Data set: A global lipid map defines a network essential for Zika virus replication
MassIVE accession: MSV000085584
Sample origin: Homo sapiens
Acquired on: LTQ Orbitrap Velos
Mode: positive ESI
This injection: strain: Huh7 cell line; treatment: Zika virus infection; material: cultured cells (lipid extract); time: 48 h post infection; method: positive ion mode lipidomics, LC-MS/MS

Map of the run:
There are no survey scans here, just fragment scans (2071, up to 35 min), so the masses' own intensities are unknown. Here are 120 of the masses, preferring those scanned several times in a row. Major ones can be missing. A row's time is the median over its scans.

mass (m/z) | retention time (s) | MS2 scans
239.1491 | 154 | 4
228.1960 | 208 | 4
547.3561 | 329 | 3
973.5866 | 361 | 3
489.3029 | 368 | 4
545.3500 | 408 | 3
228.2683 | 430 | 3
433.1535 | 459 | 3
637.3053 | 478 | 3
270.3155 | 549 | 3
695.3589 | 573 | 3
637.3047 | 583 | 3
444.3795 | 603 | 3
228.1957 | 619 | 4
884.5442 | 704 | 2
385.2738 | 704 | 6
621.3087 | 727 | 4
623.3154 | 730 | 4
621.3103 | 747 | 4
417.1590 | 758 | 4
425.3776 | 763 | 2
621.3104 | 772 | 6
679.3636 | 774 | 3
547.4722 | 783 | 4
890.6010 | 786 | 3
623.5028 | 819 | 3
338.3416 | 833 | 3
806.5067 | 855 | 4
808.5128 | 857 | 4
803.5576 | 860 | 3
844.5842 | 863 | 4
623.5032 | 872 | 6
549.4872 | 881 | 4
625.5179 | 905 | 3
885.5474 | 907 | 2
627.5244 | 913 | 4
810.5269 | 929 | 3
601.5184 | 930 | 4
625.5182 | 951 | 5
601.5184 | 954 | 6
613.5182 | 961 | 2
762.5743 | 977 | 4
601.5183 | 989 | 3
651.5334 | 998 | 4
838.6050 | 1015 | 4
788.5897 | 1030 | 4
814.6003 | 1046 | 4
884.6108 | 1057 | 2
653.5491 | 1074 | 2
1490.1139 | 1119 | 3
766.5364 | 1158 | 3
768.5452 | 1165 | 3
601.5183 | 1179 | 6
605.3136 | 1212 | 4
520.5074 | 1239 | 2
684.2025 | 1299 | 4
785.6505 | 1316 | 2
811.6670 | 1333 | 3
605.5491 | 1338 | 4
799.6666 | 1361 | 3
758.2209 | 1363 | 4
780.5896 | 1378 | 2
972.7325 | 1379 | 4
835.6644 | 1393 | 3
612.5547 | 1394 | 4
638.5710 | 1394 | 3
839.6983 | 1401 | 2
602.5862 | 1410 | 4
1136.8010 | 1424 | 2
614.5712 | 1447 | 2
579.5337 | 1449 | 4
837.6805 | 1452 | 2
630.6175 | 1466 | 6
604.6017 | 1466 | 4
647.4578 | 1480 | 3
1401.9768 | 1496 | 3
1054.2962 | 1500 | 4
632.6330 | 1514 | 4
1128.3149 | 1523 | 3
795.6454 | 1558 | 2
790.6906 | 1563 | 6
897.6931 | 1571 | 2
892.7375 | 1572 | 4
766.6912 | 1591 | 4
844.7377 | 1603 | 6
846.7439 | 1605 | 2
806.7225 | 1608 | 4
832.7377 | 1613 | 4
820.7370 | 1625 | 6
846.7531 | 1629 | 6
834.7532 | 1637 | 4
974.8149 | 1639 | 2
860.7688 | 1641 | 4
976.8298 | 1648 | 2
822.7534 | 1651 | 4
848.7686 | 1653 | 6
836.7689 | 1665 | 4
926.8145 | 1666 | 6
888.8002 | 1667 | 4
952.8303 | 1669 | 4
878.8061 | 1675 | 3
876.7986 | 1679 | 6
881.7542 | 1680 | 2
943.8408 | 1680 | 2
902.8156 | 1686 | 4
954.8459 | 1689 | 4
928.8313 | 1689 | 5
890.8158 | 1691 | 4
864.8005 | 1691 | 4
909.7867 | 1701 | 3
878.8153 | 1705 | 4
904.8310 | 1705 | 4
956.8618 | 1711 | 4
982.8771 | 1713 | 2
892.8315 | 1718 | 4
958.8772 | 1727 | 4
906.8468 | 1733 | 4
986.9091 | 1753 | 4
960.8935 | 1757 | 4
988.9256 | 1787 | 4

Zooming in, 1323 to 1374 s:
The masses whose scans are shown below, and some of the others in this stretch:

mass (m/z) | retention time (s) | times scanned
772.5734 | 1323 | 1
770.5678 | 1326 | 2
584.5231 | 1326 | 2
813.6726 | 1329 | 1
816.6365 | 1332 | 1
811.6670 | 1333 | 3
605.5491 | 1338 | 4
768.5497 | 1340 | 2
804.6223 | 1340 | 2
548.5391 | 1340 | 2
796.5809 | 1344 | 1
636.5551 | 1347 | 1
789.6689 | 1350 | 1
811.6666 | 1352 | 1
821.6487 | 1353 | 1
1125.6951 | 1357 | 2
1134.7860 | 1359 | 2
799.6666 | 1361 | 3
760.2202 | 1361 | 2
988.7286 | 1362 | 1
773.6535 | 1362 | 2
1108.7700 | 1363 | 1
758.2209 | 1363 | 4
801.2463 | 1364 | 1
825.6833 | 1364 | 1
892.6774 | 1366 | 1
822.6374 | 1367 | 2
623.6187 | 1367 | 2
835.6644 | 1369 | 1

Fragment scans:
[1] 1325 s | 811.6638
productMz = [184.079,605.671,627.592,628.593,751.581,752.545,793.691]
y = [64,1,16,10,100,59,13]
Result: Best ion formula, uncertain: C47H92N2O6P+. This scan alone may not settle the call. Much of the strong signal is not assigned to this ion.

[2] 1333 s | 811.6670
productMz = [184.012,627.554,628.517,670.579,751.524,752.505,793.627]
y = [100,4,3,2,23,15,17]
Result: The ion is C47H92N2O6P+. Another ion of the same compound would help confirm this.

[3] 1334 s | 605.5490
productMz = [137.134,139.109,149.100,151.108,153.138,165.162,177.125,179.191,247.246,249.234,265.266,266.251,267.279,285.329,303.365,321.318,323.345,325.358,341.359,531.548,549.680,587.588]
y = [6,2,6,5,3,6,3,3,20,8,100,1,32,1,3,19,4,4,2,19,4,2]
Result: Best ion formula, uncertain: C39H73O4+.

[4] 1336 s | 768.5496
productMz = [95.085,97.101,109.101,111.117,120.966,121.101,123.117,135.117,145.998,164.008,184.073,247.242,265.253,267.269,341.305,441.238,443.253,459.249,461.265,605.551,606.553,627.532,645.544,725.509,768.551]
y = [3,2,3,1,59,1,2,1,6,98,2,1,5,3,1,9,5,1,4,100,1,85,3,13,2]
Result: [M+Na]+ of PE 36:1, C41H80NO8P. (p = 0.97).
Peak formulas, by exact mass: 768.551 precursor; 725.509 C39H75NaO8P+ loss of C2H5N; 627.532 C39H72NaO4+ loss of C2H8NO4P; 605.551 C39H73O4+ loss of C2H7NNaO4P; 443.253 C21H41NaO6P+; 441.238 C21H39NaO6P+; 265.253 C18H33O+; 164.008 C2H8NNaO4P+; 145.998 C2H6NNaO3P+

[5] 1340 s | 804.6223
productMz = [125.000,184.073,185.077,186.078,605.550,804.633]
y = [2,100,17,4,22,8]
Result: Best ion formula, uncertain: C46H88NNaO6P+. Another ion of the same compound would help confirm this. (p = 0.71)

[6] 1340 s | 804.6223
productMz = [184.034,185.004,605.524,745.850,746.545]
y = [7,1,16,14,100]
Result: Best ion formula, uncertain: C46H88NNaO6P+. Another ion of the same compound would help confirm this. (p = 0.70).
Peak formulas, by exact mass: 746.545 C42H78NNaO6P+ loss of C4H10

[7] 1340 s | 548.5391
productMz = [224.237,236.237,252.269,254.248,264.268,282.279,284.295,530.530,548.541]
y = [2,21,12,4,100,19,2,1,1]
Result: ceramide; Cer 18:1;O2/18:0; C36H71NO3; [M+H-H2O]+.
Peak formulas, by exact mass: 548.541 precursor; 282.279 C18H36NO+; 264.268 C18H34N+; 252.269 C17H34N+; 236.237 C16H30N+

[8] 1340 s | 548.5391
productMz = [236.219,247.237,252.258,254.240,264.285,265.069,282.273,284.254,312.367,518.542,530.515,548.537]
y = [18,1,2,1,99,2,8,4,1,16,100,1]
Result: The ion is C36H70NO2+. This scan alone may not settle the call. Much of the strong signal is not assigned to this ion.

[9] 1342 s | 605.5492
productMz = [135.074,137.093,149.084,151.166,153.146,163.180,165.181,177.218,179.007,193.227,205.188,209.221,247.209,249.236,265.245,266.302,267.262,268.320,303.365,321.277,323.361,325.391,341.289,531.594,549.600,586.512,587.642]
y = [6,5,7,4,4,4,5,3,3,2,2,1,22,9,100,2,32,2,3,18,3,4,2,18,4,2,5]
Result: Best ion formula, uncertain: C39H73O4+. This scan alone may not settle the call.

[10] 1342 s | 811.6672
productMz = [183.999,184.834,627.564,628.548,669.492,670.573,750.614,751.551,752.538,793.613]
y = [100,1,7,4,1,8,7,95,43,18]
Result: Best ion formula, uncertain: C47H92N2O6P+. This scan alone may not settle the call. Much of the strong signal is not assigned to this ion.

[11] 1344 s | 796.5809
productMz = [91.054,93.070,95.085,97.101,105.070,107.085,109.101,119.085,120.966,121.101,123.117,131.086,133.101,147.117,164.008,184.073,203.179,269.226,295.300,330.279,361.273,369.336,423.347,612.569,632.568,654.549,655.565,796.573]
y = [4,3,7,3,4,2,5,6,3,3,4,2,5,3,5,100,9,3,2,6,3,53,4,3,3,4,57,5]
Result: The ion is C45H83NO8P+. (p = 1.00).
Peak formulas, by exact mass: 655.565 C43H75O4+ loss of C2H8NO4P; 369.336 C23H45O3+; 330.279 C22H36NO+; 203.179 C15H23+; 184.073 C5H15NO4P+; 133.101 C10H13+; 119.085 C9H11+; 109.101 C8H13+; 95.085 C7H11+; 91.054 C7H7+

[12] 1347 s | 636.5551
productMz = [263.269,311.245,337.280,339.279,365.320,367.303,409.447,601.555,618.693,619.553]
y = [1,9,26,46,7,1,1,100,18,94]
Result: Best ion formula, uncertain: C39H74NO5+. Much of the strong signal is not assigned to this ion.

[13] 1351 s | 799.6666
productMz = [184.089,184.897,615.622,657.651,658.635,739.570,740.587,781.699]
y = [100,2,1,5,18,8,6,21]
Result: Tentatively the lipid SM 41:2;O2 (C46H91N2O6P, [M+H]+). (p = 0.53)

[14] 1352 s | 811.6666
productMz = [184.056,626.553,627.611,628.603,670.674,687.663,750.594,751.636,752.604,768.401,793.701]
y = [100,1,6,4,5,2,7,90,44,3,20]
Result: Best ion formula, uncertain: C47H92N2O6P+. This scan alone may not settle the call.

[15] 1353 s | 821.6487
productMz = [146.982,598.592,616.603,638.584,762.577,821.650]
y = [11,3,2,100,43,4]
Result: C46H91N2NaO6P+; most likely C46H91N2O6P as [M+Na]+. No structure assigned. (p = 0.99).
Peak formulas, by exact mass: 821.650 precursor; 762.577 C43H82NNaO6P+ loss of C3H9N; 638.584 C41H77NNaO2+ loss of C5H14NO4P; 146.982 C2H5NaO4P+

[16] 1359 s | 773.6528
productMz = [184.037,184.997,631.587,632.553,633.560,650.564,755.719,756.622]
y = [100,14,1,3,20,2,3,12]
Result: Tentatively the lipid SM 39:1;O2 (C44H89N2O6P, [M+H]+). This scan alone may not settle the call. (p = 0.67).
Peak formulas, by exact mass: 633.560 C37H78O5P+ loss of C7H12N2O; 184.997 C2H6N2O6P+; 184.037 C4H11NO5P+

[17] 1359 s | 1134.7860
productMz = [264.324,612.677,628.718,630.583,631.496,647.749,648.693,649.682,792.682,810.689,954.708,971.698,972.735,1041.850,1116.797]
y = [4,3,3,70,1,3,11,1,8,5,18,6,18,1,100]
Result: Best ion formula, uncertain: C60H112NO18+. This scan alone may not settle the call.

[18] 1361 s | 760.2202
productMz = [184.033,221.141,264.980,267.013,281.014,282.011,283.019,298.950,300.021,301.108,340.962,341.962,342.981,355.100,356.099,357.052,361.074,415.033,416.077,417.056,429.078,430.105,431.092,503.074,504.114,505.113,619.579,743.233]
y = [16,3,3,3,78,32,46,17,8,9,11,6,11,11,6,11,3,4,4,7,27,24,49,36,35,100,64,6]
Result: Likely siloxane background ion. This scan alone may not settle the call. (p = 0.93)

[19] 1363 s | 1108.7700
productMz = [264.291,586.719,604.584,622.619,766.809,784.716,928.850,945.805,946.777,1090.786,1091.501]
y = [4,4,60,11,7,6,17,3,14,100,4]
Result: Best ion formula, uncertain: C58H110NO18+. This scan alone may not settle the call. Much of the strong signal is not assigned to this ion.

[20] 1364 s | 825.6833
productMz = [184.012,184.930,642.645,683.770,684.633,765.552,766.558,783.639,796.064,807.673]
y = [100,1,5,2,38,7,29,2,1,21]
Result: Best ion formula, uncertain: C48H94N2O6P+. This scan alone may not settle the call.

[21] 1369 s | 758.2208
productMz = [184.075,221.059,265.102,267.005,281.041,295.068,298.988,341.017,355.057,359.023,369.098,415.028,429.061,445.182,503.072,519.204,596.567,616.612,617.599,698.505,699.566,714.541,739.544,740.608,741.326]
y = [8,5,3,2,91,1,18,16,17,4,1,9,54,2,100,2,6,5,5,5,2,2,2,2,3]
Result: Likely siloxane background ion. This scan alone may not settle the call. (p = 0.93)

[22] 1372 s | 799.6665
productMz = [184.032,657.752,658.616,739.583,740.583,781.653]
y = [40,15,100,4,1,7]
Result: Tentatively the lipid SM 41:2;O2 (C46H91N2O6P, [M+H]+). This scan alone may not settle the call. (p = 0.64)

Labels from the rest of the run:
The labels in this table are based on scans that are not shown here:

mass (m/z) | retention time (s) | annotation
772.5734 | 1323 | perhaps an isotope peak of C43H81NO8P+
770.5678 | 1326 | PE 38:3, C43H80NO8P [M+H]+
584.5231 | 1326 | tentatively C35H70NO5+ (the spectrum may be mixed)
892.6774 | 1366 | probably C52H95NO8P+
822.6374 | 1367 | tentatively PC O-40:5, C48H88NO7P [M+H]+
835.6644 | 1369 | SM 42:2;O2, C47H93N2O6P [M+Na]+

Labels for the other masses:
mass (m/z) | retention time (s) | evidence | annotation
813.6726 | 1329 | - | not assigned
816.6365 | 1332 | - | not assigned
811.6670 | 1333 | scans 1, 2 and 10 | tentatively C47H92N2O6P+ (the spectrum may be mixed)
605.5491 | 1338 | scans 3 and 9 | tentatively C39H73O4+
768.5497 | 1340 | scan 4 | PE 36:1, C41H80NO8P [M+Na]+
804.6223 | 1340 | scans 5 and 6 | tentatively C46H88NNaO6P+
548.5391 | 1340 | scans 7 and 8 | Cer 18:1;O2/18:0, C36H71NO3 [M+H-H2O]+
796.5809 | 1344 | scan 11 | C45H83NO8P+
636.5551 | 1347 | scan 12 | tentatively C39H74NO5+ (the spectrum may be mixed)
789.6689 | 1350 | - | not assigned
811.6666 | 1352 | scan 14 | tentatively C47H92N2O6P+
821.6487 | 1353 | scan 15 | probably C46H91N2O6P [M+Na]+
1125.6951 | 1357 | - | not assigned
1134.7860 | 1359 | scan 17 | tentatively C60H112NO18+
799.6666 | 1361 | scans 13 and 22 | tentatively SM 41:2;O2, C46H91N2O6P [M+H]+
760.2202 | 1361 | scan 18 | probably a siloxane background ion
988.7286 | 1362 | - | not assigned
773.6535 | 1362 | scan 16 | tentatively SM 39:1;O2, C44H89N2O6P [M+H]+
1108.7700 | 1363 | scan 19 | tentatively C58H110NO18+ (the spectrum may be mixed)
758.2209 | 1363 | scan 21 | probably a siloxane background ion
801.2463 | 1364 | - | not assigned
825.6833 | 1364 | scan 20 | tentatively C48H94N2O6P+
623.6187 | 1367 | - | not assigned